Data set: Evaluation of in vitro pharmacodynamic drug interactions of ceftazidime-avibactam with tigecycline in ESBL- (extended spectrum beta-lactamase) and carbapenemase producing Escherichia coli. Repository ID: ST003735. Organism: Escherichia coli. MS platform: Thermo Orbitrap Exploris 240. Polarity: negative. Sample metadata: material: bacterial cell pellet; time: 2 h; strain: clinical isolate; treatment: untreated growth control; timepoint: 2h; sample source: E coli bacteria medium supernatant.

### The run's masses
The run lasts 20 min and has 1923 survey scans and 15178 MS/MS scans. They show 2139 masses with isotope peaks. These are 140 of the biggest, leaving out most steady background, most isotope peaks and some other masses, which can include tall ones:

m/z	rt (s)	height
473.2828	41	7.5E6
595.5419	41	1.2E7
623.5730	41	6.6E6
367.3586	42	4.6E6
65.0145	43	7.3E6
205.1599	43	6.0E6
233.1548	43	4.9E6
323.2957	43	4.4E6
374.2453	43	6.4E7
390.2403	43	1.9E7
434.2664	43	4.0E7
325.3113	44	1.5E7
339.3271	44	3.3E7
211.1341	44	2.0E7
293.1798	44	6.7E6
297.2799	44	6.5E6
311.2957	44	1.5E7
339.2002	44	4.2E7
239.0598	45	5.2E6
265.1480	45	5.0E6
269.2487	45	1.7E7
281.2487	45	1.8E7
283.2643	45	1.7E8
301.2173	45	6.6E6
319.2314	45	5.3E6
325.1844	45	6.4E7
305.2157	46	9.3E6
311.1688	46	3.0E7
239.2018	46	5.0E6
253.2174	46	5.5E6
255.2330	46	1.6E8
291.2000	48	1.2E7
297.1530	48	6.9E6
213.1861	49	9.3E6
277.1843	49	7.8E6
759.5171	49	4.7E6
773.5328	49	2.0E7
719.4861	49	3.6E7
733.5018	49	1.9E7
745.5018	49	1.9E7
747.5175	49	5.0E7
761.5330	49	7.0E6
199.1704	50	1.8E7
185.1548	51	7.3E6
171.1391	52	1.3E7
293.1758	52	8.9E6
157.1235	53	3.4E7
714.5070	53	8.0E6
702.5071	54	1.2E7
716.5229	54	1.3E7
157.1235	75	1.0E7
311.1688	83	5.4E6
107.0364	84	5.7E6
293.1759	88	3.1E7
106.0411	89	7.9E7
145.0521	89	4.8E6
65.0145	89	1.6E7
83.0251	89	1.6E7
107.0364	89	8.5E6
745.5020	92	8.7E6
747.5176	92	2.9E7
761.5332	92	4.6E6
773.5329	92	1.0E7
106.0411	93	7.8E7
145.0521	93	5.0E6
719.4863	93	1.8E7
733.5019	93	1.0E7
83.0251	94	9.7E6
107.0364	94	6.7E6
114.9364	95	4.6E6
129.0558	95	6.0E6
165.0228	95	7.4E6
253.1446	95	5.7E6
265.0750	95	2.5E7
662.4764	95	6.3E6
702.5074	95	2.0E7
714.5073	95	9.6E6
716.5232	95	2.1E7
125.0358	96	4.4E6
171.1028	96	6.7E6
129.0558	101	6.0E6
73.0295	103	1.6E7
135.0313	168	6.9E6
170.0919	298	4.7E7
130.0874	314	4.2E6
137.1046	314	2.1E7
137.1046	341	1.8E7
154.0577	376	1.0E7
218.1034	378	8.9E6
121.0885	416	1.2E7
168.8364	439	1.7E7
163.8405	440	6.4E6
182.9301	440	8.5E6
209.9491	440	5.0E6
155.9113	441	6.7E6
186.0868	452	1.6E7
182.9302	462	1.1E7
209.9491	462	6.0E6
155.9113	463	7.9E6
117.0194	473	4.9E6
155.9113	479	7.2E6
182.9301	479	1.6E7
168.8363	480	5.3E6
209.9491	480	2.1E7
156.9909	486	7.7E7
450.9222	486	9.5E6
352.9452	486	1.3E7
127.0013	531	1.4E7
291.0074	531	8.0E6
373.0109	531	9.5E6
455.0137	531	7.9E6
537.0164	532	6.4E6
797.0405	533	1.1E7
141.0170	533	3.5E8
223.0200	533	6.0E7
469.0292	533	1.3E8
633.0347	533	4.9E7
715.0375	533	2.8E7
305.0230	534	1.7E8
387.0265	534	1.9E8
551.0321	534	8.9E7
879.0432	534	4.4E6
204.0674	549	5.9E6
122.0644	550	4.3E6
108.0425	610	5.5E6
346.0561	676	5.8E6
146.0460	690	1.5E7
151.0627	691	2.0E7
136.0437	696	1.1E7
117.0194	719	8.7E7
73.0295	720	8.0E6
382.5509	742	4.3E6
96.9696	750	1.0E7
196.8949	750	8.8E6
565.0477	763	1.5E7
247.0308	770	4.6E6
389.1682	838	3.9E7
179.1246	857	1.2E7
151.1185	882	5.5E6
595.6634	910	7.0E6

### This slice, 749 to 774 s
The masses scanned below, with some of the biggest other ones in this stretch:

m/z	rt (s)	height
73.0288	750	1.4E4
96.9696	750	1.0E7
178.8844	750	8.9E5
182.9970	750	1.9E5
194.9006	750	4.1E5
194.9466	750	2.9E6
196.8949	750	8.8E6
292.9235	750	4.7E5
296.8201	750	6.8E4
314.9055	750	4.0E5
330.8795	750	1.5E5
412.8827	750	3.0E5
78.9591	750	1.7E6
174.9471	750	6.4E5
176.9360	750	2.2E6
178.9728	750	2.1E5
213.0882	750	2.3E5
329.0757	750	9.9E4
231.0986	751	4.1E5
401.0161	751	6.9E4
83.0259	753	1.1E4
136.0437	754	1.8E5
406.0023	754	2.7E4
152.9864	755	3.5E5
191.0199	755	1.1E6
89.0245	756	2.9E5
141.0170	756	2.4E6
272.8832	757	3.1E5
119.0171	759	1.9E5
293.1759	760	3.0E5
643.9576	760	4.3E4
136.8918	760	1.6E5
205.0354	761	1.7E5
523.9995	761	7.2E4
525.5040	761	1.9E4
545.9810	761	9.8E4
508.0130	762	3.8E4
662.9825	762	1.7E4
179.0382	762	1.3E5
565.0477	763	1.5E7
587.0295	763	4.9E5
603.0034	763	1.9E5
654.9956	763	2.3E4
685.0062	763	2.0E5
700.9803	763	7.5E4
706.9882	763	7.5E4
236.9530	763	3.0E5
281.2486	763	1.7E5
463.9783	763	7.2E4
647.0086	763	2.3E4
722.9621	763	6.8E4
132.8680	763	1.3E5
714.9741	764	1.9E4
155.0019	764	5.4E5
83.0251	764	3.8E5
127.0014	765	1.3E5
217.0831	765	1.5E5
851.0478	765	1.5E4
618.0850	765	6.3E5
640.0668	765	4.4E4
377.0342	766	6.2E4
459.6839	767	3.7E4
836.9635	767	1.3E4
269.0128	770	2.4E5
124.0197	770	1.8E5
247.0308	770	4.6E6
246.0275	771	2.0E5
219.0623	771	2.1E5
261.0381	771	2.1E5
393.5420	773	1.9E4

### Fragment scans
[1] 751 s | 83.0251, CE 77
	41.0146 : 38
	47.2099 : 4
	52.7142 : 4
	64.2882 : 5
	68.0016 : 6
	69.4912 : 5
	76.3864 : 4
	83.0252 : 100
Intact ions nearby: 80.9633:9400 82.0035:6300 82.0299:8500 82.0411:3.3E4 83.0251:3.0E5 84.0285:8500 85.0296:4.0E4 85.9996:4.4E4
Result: Neutral losses: C2H2O to 41.0146. Likely formula C3H4N2O ([M-H]-, ion C3H3N2O-).
Ranked candidates for C3H4N2O [M-H]-:
- N-cyanoacetamide, CC(=O)NC#N: 43%
- something else: 57%

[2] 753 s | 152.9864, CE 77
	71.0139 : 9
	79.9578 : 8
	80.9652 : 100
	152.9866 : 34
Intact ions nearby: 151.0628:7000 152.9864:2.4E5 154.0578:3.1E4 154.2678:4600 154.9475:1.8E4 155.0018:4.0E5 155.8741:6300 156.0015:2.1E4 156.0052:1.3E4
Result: [M-H]- of C3H6O5S; best candidate, uncertain: 3-Sulfopropanoic acid, O=C(O)CCS(=O)(=O)O. Class: Organic sulfonic acids and derivatives.
Ranked candidates for C3H6O5S [M-H]-:
- 3-Sulfopropanoic acid, O=C(O)CCS(=O)(=O)O: 58%
- 3-hydroxy-2-oxopropane-1-sulfonic acid, O=C(CO)CS(=O)(=O)O: 5%
- something else: 37%

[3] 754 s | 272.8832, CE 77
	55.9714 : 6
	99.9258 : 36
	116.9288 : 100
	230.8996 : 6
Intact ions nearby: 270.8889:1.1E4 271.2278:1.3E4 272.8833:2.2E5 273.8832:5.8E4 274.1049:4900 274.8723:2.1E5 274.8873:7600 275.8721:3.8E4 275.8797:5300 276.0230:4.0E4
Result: Reads as inorganic or metal-containing ion.

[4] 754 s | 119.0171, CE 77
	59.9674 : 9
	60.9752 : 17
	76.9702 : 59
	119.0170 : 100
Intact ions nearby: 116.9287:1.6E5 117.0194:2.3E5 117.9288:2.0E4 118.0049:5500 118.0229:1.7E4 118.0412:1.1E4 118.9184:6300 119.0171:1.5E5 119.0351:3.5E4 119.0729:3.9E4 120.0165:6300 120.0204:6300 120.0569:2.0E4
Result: Neutral losses: C3H6 to 76.9702. Tentative composition C4H7O2S-. Class: Sulfonyls.

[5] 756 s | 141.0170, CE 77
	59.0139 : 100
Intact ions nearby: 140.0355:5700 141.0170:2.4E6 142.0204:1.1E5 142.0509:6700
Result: Tentative composition C4H6NaO4-. Another ion of the same compound would help confirm this.

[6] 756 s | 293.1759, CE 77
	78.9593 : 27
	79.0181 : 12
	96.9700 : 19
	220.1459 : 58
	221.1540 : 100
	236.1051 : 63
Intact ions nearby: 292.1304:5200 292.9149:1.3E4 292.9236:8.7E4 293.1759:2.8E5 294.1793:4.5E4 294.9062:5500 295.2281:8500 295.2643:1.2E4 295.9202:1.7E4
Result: Composition C17H25O4-; not identified further. A better scan would help confirm this.

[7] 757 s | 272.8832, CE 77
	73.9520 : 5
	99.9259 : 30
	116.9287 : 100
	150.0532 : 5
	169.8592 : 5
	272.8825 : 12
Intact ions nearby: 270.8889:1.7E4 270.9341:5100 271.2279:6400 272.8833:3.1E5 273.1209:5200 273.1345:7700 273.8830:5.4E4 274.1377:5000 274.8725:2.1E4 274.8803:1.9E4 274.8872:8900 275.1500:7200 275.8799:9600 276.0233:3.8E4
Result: Reads as inorganic or metal-containing ion.

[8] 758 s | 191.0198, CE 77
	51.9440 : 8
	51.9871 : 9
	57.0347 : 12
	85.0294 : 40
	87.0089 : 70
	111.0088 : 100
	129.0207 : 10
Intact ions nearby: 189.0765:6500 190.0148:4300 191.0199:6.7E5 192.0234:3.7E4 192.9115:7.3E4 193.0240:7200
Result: Level 2: Citric acid | C6H8O7 | [M-H]- | O=C(O)CC(O)(CC(=O)O)C(=O)O. Belongs to Organic acids and derivatives > Carboxylic acids and derivatives.

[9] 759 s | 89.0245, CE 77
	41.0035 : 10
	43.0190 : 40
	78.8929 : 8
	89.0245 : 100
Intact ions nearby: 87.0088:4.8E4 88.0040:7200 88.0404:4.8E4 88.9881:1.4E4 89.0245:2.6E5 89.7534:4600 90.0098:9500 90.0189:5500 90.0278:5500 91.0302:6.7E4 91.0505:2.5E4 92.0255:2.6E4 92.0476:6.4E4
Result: Composition C3H5O3-; not identified further. Class: Hydroxy acids and derivatives.

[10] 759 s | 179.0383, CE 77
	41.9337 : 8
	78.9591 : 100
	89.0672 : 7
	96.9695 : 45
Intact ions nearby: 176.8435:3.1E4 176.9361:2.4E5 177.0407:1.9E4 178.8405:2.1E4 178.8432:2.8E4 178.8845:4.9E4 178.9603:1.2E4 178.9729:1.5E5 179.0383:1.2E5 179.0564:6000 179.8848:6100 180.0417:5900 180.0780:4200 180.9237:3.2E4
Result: Reads as inorganic or metal-containing ion. The spectrum may be mixed.

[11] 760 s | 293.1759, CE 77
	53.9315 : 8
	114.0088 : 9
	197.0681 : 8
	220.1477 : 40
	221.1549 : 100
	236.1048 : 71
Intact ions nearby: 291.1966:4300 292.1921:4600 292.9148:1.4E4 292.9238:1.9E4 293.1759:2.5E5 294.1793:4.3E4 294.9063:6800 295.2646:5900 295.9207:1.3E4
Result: The ion is best explained as C17H25O4-.

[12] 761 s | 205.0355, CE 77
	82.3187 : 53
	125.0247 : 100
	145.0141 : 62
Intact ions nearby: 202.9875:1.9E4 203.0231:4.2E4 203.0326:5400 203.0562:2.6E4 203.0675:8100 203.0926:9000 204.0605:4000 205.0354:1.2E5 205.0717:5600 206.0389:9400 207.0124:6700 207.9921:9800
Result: Neutral losses: C2H4O2 to 145.0141. Composition C7H9O7-; not identified further.

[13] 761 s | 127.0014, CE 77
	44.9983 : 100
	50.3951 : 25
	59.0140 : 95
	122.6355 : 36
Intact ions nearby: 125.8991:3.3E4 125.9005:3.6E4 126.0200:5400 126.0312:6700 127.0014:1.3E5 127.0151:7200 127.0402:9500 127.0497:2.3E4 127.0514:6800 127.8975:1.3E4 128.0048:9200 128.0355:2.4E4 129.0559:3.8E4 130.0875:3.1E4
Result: Reads as salt cluster ion (C3H4O4Na-).

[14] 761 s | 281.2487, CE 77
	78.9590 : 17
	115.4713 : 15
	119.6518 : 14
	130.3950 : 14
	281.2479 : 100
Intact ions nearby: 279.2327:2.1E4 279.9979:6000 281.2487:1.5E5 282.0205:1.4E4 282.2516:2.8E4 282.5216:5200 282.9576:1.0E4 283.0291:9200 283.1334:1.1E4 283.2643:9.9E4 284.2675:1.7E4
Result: Composition C18H33O2-; not identified further. A better scan would help confirm this.

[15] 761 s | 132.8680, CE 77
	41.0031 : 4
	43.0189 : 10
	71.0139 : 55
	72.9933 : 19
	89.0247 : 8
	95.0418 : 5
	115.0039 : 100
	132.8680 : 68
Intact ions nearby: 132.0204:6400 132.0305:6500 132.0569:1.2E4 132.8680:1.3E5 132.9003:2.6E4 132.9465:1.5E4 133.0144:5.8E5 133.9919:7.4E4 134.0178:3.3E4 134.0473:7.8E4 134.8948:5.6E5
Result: No formula scored well. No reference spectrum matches. The spectrum may be mixed.

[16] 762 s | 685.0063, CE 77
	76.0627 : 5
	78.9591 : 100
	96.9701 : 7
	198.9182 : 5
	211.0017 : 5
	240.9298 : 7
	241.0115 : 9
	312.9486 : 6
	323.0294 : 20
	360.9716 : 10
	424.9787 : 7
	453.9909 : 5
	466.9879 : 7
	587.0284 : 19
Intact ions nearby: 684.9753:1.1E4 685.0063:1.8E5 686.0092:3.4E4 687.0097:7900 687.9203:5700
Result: Reads as inorganic or metal-containing ion.

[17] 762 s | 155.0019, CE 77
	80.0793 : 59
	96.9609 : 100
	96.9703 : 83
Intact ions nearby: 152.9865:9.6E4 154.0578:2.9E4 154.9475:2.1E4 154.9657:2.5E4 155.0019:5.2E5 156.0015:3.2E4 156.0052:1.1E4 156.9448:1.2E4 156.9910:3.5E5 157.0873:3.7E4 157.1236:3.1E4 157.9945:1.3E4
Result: Tentative composition C3H7O5S-.

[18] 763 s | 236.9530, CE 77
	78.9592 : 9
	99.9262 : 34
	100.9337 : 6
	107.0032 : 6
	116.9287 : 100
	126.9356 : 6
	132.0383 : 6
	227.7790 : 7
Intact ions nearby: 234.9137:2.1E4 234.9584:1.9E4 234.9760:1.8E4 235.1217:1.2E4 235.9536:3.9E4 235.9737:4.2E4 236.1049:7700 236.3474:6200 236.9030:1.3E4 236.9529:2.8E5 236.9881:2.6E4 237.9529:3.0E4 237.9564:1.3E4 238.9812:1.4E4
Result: Reads as inorganic or metal-containing ion. A better scan would help confirm this.

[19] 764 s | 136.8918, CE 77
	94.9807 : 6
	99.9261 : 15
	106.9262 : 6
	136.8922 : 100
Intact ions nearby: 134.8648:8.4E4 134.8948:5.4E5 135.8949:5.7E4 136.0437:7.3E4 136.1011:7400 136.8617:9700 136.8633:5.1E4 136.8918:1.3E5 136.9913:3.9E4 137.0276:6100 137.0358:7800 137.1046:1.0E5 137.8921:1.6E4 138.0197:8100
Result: Reads as inorganic or metal-containing ion. A better scan would help confirm this. The spectrum may be mixed.

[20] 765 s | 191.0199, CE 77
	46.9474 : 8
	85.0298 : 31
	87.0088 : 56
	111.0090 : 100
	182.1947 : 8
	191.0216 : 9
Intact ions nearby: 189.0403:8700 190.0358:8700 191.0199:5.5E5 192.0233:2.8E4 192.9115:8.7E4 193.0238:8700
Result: [M-H]- of C6H8O7; a weak lead is Citric acid, O=C(O)CC(O)(CC(=O)O)C(=O)O or something close to it. Class: Carboxylic acids and derivatives.
Ranked candidates for C6H8O7 [M-H]-:
- Citric acid, O=C(O)CC(O)(CC(=O)O)C(=O)O: 43%
- something else: 57%

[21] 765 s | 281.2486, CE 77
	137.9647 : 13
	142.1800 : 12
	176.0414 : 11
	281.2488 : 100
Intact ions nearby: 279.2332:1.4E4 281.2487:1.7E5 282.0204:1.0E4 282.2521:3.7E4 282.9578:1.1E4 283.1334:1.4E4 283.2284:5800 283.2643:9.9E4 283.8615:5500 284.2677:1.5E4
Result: Composition C18H33O2-; not identified further.

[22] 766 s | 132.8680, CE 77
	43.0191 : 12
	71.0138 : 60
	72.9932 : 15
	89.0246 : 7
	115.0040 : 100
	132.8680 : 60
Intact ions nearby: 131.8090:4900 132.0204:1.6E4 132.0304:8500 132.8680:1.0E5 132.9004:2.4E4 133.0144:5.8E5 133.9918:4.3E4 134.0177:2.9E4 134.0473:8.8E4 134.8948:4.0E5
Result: No formula scored well. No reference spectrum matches. The spectrum may be mixed.

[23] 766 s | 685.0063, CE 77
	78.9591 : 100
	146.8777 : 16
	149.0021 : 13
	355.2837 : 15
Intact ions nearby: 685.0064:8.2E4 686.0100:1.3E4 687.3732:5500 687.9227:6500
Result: Reads as inorganic or metal-containing ion.

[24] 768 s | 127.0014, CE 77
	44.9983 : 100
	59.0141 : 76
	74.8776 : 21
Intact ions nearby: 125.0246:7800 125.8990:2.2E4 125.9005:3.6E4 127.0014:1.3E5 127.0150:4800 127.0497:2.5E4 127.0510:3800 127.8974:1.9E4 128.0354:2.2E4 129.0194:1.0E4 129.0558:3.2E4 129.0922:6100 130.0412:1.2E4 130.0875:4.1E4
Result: Reads as salt cluster ion (C3H4O4Na-).

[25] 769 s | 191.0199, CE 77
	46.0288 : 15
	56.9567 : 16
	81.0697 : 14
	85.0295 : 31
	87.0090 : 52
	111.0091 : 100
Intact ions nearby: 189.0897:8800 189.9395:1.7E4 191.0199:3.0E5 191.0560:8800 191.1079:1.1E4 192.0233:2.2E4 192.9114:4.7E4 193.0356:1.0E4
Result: [M-H]- of C6H8O7; best candidate, uncertain: Citric acid, O=C(O)CC(O)(CC(=O)O)C(=O)O. Class: Carboxylic acids and derivatives.
Ranked candidates for C6H8O7 [M-H]-:
- Citric acid, O=C(O)CC(O)(CC(=O)O)C(=O)O: 50%
- something else: 50%

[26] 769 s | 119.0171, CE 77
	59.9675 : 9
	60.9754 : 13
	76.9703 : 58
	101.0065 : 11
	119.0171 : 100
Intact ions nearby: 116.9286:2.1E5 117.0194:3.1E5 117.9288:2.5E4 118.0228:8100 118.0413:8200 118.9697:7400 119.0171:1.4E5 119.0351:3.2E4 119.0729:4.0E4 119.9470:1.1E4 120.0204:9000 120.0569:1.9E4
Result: Neutral losses: H2O to 101.0065, C3H6 to 76.9703. Tentative composition C4H7O2S-. Class: Sulfonyls.

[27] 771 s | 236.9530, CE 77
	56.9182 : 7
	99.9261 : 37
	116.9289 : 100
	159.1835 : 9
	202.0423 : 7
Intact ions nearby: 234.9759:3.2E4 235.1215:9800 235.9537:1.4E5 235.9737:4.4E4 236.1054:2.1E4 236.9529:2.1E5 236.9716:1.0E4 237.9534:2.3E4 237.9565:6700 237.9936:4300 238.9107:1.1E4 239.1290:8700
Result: Reads as inorganic or metal-containing ion.

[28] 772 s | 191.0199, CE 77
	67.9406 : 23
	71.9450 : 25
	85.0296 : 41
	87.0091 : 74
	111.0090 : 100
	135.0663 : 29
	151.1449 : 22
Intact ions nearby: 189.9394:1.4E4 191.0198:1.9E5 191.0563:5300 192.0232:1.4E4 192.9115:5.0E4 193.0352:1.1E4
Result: [M-H]- of C6H8O7; probably Citric acid, O=C(O)CC(O)(CC(=O)O)C(=O)O or a near isomer. Class: Carboxylic acids and derivatives.
Ranked candidates for C6H8O7 [M-H]-:
- Citric acid, O=C(O)CC(O)(CC(=O)O)C(=O)O: 38%
- 2-[(3R)-3,5,5-trihydroxy-2-oxooxolan-3-yl]acetic acid, O=C(O)CC1(O)CC(O)(O)OC1=O: 4%
- 2-(dioxiran-3-ylmethyl)-2-hydroxybutanedioic acid, O=C(O)CC(O)(CC1OO1)C(=O)O: 3%
- something else: 55%

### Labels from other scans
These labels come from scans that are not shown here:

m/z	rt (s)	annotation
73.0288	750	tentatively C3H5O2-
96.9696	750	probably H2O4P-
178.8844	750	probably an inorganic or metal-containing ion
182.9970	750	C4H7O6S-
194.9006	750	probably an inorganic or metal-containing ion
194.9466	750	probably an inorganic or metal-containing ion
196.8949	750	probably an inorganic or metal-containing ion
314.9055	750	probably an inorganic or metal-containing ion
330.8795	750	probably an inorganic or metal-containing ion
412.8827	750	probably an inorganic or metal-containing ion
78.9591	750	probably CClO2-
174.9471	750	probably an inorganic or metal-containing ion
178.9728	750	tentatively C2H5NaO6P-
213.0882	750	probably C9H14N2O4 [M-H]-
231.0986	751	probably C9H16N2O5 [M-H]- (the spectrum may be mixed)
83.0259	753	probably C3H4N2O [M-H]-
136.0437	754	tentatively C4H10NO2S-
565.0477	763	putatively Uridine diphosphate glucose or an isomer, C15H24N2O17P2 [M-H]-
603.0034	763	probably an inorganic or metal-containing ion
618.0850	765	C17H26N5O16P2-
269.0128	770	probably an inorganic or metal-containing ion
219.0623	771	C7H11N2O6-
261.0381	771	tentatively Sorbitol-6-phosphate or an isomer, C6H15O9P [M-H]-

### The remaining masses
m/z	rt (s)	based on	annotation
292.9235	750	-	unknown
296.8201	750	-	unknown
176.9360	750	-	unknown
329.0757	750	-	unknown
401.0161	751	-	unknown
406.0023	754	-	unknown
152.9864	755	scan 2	tentatively 3-Sulfopropanoic acid, C3H6O5S [M-H]-
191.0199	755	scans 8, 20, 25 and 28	putatively Citric acid, C6H8O7 [M-H]-
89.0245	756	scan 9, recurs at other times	C3H5O3- (perhaps background, or a peak's tail)
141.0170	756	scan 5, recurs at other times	tentatively C4H6NaO4- (perhaps background, or a peak's tail)
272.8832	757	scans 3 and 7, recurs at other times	probably an inorganic or metal-containing ion (perhaps background, or a peak's tail)
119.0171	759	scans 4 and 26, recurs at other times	tentatively C4H7O2S- (perhaps background, or a peak's tail)
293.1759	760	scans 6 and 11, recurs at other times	probably C17H25O4- (perhaps background, or a peak's tail)
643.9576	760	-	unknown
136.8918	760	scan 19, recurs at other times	probably an inorganic or metal-containing ion (perhaps background, or a peak's tail)
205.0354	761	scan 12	C7H9O7-
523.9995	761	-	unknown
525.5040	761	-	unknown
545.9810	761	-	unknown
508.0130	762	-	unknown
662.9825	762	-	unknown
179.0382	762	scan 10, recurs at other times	probably an inorganic or metal-containing ion (perhaps background, or a peak's tail)
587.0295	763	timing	probably [M+Na-2H]- of the molecule that gives 565.0477 (putatively Uridine diphosphate glucose or an isomer)
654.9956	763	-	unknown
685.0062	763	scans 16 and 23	probably an inorganic or metal-containing ion
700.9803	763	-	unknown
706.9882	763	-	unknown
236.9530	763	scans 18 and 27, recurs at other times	probably an inorganic or metal-containing ion (perhaps background, or a peak's tail)
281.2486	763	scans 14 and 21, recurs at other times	probably C18H33O2- (perhaps background, or a peak's tail)
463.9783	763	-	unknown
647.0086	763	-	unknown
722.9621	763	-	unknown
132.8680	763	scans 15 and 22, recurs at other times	unknown (perhaps background, or a peak's tail)
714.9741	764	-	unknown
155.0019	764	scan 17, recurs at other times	tentatively C3H7O5S- (perhaps background, or a peak's tail)
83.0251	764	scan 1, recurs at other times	probably C3H4N2O [M-H]- (perhaps background, or a peak's tail)
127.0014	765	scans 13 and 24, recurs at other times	probably a salt cluster ion (perhaps background, or a peak's tail)
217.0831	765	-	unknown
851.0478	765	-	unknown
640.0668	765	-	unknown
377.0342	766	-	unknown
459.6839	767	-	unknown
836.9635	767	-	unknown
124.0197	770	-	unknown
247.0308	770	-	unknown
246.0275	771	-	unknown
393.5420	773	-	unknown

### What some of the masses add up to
- At 763 s, 2 masses probably come from one molecule, putatively Uridine diphosphate glucose or an isomer (C15H24N2O17P2): 565.0477 [M-H]- and 587.0295 [M+Na-2H]-.